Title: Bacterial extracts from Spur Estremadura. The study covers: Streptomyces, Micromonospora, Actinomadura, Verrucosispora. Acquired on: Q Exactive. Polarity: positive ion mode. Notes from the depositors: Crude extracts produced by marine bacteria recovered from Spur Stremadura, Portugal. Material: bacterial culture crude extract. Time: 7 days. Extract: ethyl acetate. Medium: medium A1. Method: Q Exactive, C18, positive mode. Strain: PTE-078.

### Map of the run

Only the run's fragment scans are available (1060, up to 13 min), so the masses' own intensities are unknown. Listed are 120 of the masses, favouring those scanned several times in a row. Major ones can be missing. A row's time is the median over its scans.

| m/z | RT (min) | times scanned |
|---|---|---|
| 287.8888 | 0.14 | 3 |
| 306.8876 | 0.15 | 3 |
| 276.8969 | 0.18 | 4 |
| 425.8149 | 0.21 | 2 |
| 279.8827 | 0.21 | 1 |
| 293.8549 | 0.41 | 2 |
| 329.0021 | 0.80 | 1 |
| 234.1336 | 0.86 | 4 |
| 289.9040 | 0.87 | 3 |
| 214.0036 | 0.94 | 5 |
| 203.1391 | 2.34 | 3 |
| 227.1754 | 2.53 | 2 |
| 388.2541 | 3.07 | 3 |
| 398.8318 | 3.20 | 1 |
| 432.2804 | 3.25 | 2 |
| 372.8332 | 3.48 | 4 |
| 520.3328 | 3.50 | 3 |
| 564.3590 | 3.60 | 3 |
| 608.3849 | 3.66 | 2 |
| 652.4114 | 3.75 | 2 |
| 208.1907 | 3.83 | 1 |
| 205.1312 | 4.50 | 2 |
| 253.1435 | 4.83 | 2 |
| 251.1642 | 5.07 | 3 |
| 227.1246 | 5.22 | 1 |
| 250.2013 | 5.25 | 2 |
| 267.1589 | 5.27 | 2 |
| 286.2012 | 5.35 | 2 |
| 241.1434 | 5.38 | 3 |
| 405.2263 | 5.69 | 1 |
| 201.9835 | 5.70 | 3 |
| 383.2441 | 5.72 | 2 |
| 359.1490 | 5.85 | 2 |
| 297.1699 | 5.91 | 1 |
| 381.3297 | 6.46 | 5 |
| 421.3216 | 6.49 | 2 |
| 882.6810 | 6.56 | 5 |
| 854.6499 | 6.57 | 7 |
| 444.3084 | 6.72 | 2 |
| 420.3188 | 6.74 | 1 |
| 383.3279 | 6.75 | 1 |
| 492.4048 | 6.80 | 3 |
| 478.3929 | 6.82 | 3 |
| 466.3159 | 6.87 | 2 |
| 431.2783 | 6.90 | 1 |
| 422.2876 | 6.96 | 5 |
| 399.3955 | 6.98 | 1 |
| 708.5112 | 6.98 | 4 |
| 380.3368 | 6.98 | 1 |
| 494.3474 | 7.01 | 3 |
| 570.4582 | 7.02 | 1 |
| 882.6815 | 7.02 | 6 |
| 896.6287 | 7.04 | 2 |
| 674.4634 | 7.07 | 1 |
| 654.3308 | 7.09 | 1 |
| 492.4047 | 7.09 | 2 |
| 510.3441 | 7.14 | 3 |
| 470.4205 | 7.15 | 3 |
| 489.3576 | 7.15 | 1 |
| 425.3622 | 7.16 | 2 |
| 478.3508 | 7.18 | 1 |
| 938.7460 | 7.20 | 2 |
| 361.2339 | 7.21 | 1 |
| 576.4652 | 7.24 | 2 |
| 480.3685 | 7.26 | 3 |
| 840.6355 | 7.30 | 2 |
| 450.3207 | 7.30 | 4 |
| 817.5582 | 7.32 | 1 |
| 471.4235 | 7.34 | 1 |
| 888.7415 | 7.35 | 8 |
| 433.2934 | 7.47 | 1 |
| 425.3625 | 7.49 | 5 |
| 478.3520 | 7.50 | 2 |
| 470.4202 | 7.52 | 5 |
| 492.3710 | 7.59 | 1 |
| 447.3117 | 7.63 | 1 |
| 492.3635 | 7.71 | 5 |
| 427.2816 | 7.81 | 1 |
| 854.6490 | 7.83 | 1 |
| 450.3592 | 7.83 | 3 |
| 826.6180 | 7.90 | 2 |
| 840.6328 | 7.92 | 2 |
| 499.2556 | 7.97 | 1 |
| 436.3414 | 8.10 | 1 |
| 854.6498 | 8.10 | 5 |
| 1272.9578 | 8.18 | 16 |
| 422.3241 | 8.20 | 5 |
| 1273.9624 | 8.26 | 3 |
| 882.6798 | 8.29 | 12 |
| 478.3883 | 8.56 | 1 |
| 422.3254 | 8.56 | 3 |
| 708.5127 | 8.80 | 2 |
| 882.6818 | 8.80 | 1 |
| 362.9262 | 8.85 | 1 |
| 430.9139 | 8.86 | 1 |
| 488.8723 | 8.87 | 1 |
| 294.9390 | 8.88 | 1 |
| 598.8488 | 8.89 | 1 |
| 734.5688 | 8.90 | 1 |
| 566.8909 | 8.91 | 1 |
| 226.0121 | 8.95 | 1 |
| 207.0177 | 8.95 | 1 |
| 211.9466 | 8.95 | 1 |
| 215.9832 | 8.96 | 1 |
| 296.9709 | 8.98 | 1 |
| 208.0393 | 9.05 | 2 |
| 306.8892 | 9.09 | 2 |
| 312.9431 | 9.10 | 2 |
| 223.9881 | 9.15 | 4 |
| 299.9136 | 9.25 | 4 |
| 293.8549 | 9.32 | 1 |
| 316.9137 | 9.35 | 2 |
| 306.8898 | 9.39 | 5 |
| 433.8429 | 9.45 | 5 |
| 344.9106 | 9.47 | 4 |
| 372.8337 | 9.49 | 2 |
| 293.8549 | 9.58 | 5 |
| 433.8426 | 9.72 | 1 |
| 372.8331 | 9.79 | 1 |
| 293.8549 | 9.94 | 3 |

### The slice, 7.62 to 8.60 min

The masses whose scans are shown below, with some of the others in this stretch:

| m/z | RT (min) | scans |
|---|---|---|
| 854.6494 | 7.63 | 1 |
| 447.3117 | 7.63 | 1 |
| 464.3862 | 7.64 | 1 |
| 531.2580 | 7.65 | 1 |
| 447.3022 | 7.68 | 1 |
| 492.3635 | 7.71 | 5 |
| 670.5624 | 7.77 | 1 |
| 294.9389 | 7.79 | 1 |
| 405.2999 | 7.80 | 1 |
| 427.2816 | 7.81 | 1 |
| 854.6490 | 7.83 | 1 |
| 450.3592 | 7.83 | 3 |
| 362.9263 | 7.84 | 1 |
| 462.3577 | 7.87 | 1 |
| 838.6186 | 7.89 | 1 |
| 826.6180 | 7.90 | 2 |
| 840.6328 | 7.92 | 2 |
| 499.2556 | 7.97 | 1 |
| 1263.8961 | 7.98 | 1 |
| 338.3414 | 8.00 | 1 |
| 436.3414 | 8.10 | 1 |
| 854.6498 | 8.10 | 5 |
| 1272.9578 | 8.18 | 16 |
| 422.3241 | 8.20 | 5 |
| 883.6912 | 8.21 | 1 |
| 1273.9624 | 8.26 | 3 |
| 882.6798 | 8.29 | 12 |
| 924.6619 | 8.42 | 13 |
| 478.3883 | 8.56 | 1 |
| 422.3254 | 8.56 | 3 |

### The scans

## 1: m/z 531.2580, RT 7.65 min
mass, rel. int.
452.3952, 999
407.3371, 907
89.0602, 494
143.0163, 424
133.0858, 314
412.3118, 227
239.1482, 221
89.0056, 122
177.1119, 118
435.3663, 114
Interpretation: Low-mass fragments fit 89.0602 C4H9O2+. No confident formula. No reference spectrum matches.

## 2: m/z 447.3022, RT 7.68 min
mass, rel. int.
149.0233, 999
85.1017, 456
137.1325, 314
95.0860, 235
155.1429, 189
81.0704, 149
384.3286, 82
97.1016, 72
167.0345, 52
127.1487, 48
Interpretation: Low-mass fragments fit 137.1325 C10H17+, 97.1016 C7H13+, 95.0860 C7H11+, 85.1017 C6H13+, 81.0704 C6H9+. Ranked ion formulas (unconfirmed): C27H44O3P+ 0.20. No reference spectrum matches.

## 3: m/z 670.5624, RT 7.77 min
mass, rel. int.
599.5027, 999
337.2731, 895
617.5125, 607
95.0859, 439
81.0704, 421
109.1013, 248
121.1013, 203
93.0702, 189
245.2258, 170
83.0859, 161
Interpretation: Assigned product ions: 617.5125 C39H69O5+, 599.5027 C39H67O4+, 337.2731 C21H37O3+, 109.1013 C8H13+, 95.0859 C7H11+, 81.0704 C6H9+. Likely formula C39H72O7 ([M+NH4]+, ion C39H76NO7+).

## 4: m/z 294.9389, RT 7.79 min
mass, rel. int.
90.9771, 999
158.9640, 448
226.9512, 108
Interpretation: Reads as salt cluster ion.

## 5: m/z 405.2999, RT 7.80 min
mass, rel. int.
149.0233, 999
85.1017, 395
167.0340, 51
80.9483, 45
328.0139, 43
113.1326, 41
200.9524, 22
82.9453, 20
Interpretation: Fragments: 167.0340 C8H7O4+, 149.0233 C8H5O3+, 113.1326 C8H17+, 85.1017 C6H13+. [M+H]+ of C25H40O4; a weak lead is 2-O-(6-methylheptyl) 1-O-nonyl benzene-1,2-dicarboxylate, CCCCCCCCCOC(=O)c1ccccc1C(=O)OCCCCCC(C)C or something close to it. Likely class: Benzene and substituted derivatives.

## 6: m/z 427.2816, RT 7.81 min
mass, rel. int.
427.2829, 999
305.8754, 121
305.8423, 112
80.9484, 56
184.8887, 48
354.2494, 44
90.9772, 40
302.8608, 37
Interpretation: Appears at about the same time as scan 5, and together they fit one molecule, C25H40O4, as [M+H]+ there and [M+Na]+ here. So this ion is probably C25H40NaO4+.

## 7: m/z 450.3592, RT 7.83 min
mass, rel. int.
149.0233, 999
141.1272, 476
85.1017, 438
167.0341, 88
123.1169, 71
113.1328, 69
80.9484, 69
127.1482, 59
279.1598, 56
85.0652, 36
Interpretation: Best ion formula, uncertain: C27H48NO4+. This scan alone may not settle the call.

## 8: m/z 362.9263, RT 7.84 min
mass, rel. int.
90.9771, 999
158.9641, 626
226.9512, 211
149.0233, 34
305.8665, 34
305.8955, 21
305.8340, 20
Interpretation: Reads as salt cluster ion.

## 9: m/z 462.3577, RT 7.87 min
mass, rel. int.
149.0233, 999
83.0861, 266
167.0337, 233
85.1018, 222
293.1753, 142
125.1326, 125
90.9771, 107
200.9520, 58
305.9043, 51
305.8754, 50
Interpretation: Likely formula C28H44O4 ([M+NH4]+, ion C28H48NO4+).

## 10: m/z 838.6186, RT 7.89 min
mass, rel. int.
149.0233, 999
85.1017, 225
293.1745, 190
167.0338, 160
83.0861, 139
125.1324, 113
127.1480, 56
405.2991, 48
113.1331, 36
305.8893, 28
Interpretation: Low-mass fragments fit 127.1480 C9H19+, 125.1324 C9H17+, 85.1017 C6H13+, 83.0861 C6H11+. No confident formula. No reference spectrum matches.

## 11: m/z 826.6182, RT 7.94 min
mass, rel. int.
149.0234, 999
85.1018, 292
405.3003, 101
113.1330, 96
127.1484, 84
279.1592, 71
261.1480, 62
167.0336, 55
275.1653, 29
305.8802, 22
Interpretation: Likely formula C25H40O4 ([2M+NH4]+, ion C50H84NO8+). This ion alone may not settle the call.

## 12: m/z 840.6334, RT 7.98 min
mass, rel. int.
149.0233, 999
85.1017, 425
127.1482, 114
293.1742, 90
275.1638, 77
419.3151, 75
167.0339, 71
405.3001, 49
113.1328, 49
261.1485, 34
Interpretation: Low-mass fragments fit 127.1482 C9H19+, 85.1017 C6H13+. No confident formula. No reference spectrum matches.

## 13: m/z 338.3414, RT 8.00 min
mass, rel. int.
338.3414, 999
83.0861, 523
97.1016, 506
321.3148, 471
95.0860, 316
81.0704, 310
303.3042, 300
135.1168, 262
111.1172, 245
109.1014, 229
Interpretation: Neutral losses: NH3 to 321.3148, H2O + NH3 to 303.3042. Likely formula C22H43NO ([M+H]+, ion C22H44NO+). Likely class: Fatty Acyls.

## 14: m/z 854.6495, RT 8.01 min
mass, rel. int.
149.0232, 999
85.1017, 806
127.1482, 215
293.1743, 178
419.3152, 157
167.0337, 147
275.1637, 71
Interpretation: Best ion formula, uncertain: C52H88NO8+. This ion alone may not settle the call.

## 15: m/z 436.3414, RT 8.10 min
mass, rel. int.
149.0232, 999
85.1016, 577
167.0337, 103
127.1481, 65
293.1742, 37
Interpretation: [M+NH4]+ of C26H42O4; probably Diisononyl phthalate, CC(C)CCCCCCOC(=O)c1ccccc1C(=O)OCCCCCCC(C)C or a near isomer. Likely class: Benzene and substituted derivatives.

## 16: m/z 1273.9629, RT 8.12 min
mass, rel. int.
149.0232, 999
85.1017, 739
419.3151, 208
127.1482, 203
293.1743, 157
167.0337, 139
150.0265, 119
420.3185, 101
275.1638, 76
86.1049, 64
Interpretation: Likely formula C34H68O10 ([2M+H]+, ion C68H137O20+). This ion alone may not settle the call.

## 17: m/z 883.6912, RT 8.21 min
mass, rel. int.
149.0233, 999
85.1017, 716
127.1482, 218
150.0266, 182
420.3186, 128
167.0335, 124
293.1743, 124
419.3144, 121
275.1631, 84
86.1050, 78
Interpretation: Low-mass fragments fit 127.1482 C9H19+, 85.1017 C6H13+. No confident formula. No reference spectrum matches.

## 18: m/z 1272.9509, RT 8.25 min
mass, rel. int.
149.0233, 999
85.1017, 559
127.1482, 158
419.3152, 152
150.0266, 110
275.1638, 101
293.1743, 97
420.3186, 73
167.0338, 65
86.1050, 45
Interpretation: Low-mass fragments fit 127.1482 C9H19+, 85.1017 C6H13+. No confident formula. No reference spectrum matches.

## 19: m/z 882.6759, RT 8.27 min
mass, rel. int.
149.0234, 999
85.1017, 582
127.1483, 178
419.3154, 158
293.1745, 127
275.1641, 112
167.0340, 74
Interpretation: Low-mass fragments fit 127.1483 C9H19+, 85.1017 C6H13+. No confident formula. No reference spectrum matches.

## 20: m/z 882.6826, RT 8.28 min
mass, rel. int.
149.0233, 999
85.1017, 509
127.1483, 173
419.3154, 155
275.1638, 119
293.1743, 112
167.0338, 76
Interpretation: Best ion formula, uncertain: C54H92NO8+. This ion alone may not settle the call.

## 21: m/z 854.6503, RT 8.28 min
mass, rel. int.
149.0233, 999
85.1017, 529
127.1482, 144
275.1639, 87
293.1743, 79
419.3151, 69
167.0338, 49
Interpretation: Appears at about the same time as scan 15, and together they fit one molecule, C26H42O4, as [M+NH4]+ there and [2M+NH4]+ here. [2M+NH4]+ of C26H42O4; a weak lead is Diisononyl phthalate, CC(C)CCCCCCOC(=O)c1ccccc1C(=O)OCCCCCCC(C)C or something close to it. This ion alone may not settle the call.

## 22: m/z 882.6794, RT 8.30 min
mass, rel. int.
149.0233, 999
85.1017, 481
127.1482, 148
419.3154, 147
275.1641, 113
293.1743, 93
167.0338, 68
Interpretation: Best ion formula, uncertain: C54H92NO8+. This ion alone may not settle the call.

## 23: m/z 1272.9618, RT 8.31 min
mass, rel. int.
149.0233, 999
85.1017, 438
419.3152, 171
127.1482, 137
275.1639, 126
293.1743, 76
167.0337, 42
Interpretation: Low-mass fragments fit 127.1482 C9H19+, 85.1017 C6H13+. No confident formula. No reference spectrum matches.

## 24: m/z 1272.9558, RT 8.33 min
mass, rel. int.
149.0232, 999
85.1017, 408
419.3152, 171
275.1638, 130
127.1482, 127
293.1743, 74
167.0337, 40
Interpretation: Low-mass fragments fit 127.1482 C9H19+, 85.1017 C6H13+. No confident formula. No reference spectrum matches.

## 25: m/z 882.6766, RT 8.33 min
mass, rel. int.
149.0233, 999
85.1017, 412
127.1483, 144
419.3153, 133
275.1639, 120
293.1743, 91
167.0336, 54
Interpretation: Best ion formula, uncertain: C54H92NO8+. This ion alone may not settle the call.

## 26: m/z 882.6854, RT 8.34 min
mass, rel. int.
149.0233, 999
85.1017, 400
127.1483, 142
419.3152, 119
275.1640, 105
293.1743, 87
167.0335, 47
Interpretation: Best ion formula, uncertain: C54H92NO8+. This ion alone may not settle the call.

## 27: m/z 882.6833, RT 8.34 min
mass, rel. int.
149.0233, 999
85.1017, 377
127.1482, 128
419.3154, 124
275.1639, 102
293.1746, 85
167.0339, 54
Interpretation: Likely formula C27H44O4 ([2M+NH4]+, ion C54H92NO8+). This ion alone may not settle the call.

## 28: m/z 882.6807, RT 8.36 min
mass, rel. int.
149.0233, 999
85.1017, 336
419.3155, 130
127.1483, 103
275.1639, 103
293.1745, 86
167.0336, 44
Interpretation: Best ion formula, uncertain: C54H92NO8+. This ion alone may not settle the call.

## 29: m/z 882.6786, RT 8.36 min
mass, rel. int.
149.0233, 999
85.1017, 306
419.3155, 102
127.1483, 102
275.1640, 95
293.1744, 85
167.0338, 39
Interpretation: Best ion formula, uncertain: C54H92NO8+. This ion alone may not settle the call.

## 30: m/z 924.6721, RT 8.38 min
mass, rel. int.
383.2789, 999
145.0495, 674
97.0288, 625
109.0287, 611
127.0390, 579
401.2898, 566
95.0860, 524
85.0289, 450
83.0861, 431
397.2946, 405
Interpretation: Low-mass fragments fit 127.0390 C6H7O3+, 109.0287 C6H5O2+, 97.0288 C5H5O2+, 95.0860 C7H11+, 85.0289 C4H5O2+. No confident formula. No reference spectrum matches.

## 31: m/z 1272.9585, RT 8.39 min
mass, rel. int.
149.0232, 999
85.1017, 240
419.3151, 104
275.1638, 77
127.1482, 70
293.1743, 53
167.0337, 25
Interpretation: Low-mass fragments fit 127.1482 C9H19+, 85.1017 C6H13+. No confident formula. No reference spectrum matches.

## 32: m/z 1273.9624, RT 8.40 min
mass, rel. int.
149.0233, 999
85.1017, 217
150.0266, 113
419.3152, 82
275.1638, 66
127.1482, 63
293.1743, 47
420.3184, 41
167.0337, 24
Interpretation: Low-mass fragments fit 127.1482 C9H19+, 85.1017 C6H13+. No confident formula. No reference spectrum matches.

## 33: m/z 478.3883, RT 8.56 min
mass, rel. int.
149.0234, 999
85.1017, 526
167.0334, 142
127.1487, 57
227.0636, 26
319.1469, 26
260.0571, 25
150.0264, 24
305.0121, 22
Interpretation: Assigned product ions: 167.0334 C8H7O4+, 149.0234 C8H5O3+, 127.1487 C9H19+, 85.1017 C6H13+. Likely formula C29H48O4 ([M+NH4]+, ion C29H52NO4+). Likely class: Benzene and substituted derivatives.

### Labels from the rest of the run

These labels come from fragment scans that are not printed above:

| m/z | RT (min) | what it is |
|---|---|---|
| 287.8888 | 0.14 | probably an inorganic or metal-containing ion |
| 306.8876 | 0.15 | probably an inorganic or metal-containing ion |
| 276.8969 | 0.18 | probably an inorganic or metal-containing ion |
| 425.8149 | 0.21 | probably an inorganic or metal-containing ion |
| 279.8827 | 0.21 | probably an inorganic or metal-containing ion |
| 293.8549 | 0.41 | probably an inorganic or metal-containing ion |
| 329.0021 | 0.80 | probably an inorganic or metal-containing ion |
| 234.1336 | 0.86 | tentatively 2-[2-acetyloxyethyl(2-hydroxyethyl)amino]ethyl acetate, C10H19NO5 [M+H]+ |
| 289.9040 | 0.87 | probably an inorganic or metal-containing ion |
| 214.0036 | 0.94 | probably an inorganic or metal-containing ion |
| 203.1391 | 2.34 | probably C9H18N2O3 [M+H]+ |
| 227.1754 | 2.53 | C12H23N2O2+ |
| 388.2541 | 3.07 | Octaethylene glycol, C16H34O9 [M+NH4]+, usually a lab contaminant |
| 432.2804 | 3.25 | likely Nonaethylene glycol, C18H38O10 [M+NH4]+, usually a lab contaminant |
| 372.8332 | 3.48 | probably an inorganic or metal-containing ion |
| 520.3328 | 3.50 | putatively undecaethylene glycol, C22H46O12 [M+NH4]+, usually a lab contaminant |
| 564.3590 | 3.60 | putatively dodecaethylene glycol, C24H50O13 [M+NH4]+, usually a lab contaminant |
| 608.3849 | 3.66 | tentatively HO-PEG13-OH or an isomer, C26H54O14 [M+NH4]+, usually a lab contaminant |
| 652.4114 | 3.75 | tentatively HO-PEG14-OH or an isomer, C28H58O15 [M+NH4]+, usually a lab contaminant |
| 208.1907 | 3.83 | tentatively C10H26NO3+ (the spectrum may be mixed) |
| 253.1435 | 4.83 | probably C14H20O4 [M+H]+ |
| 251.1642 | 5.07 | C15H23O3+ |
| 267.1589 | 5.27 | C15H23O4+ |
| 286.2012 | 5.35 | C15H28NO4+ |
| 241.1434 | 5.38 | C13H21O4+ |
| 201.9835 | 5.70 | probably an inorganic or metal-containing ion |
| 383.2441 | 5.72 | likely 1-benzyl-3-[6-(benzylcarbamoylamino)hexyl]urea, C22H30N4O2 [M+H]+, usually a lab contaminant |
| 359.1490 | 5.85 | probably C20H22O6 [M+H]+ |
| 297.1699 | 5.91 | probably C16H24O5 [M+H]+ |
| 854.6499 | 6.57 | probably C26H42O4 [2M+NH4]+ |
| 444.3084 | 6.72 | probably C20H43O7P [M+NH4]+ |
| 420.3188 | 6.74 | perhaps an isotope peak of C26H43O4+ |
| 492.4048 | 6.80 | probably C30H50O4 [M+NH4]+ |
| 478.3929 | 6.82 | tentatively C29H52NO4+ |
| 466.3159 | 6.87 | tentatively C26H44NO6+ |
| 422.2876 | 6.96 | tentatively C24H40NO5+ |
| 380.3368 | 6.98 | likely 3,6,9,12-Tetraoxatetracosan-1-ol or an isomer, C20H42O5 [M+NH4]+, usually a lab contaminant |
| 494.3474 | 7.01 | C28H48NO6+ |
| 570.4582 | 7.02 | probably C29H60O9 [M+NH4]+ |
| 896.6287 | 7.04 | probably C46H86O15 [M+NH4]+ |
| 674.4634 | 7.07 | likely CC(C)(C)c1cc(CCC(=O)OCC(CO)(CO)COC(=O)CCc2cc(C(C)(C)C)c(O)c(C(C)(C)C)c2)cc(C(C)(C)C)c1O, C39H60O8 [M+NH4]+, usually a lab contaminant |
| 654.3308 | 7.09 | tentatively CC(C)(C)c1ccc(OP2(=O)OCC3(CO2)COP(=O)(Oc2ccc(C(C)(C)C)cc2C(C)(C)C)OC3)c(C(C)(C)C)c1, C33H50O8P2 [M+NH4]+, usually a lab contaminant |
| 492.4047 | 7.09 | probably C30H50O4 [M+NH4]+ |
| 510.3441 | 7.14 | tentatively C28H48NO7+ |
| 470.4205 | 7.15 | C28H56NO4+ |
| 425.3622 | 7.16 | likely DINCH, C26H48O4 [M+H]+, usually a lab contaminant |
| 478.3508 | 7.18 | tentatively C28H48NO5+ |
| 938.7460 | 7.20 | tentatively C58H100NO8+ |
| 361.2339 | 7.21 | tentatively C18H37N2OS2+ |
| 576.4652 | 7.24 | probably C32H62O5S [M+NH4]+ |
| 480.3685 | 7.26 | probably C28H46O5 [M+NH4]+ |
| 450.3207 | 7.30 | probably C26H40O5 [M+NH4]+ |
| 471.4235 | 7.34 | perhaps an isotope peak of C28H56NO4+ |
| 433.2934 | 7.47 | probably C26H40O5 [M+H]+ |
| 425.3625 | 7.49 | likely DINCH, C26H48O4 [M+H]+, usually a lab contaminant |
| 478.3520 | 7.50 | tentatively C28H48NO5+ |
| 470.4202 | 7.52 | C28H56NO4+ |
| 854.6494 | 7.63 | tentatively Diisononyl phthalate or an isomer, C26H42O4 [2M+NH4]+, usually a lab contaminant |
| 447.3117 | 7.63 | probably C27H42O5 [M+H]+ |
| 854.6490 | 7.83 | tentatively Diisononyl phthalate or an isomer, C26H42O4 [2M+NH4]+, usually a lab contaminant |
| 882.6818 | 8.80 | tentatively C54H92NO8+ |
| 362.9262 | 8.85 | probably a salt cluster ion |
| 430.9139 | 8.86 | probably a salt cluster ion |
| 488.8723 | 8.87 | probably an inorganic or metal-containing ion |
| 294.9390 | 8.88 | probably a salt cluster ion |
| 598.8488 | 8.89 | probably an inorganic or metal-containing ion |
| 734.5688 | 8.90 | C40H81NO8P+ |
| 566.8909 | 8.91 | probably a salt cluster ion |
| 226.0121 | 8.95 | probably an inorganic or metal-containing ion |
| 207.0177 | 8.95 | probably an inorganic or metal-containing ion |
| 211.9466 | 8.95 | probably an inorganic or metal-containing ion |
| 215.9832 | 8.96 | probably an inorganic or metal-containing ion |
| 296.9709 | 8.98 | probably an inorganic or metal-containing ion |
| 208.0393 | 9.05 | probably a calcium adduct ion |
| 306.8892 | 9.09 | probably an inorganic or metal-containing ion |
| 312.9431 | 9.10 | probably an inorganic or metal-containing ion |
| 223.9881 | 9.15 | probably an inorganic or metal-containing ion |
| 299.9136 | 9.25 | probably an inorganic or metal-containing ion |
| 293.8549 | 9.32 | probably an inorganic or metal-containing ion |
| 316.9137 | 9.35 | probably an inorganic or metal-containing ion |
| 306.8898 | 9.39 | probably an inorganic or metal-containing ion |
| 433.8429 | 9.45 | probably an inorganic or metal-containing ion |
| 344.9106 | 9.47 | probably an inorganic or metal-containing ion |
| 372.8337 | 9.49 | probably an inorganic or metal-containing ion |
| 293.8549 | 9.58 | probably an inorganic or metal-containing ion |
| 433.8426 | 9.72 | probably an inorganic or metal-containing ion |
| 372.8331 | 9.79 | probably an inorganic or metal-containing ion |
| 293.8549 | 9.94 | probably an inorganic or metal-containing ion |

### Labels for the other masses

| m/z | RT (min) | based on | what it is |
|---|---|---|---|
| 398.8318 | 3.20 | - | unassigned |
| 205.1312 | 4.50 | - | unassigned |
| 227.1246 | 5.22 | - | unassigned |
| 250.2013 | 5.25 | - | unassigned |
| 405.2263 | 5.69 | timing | probably [M+Na]+ of the molecule that gives 383.2441 (C22H30N4O2), usually a lab contaminant |
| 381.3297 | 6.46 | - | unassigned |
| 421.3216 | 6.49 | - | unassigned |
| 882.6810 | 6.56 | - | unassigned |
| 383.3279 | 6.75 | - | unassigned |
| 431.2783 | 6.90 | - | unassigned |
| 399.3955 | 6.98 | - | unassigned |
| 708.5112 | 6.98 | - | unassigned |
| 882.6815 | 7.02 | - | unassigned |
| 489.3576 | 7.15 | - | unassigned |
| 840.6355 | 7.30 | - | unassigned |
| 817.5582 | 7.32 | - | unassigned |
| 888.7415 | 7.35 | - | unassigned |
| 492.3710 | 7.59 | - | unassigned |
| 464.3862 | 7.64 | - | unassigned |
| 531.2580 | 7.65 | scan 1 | unassigned |
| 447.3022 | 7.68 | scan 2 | unassigned |
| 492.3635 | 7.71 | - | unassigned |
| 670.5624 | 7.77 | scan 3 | probably C39H72O7 [M+NH4]+ |
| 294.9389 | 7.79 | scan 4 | probably a salt cluster ion |
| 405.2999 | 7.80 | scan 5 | tentatively 2-O-(6-methylheptyl) 1-O-nonyl benzene-1,2-dicarboxylate or an isomer, C25H40O4 [M+H]+, usually a lab contaminant |
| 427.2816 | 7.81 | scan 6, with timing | probably [M+Na]+ of the molecule that gives 405.2999 (C25H40O4), usually a lab contaminant |
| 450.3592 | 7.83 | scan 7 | tentatively C27H48NO4+ |
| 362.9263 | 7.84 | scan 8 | probably a salt cluster ion |
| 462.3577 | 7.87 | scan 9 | probably C28H44O4 [M+NH4]+ |
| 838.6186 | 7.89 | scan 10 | unassigned |
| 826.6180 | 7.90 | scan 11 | probably C25H40O4 [2M+NH4]+ |
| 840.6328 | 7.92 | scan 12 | unassigned |
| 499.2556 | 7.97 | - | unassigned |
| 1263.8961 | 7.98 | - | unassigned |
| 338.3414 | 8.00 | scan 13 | probably C22H43NO [M+H]+ |
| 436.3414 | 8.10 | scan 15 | likely Diisononyl phthalate or an isomer, C26H42O4 [M+NH4]+, usually a lab contaminant |
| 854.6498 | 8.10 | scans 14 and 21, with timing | probably [2M+NH4]+ of the molecule that gives 436.3414 (likely Diisononyl phthalate or an isomer), usually a lab contaminant |
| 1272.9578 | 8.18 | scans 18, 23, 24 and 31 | unassigned |
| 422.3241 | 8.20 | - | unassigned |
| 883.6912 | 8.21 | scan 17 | unassigned |
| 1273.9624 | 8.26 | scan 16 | probably C34H68O10 [2M+H]+ |
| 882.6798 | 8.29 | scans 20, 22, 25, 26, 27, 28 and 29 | probably C27H44O4 [2M+NH4]+ |
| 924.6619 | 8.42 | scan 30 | unassigned |
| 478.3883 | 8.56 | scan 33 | probably C29H48O4 [M+NH4]+ |
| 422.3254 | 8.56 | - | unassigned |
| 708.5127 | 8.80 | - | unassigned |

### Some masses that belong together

- At 5.72 min, 2 masses probably come from one molecule, likely 1-benzyl-3-[6-(benzylcarbamoylamino)hexyl]urea (C22H30N4O2), usually a lab contaminant: 383.2441 [M+H]+ and 405.2263 [M+Na]+.
- At 7.80 min, 2 masses probably come from one molecule, tentatively 2-O-(6-methylheptyl) 1-O-nonyl benzene-1,2-dicarboxylate or an isomer (C25H40O4), usually a lab contaminant: 405.2999 [M+H]+ and 427.2816 [M+Na]+.
- At 8.10 min, 2 masses probably come from one molecule, likely Diisononyl phthalate or an isomer (C26H42O4), usually a lab contaminant: 436.3414 [M+NH4]+ and 854.6498 [2M+NH4]+.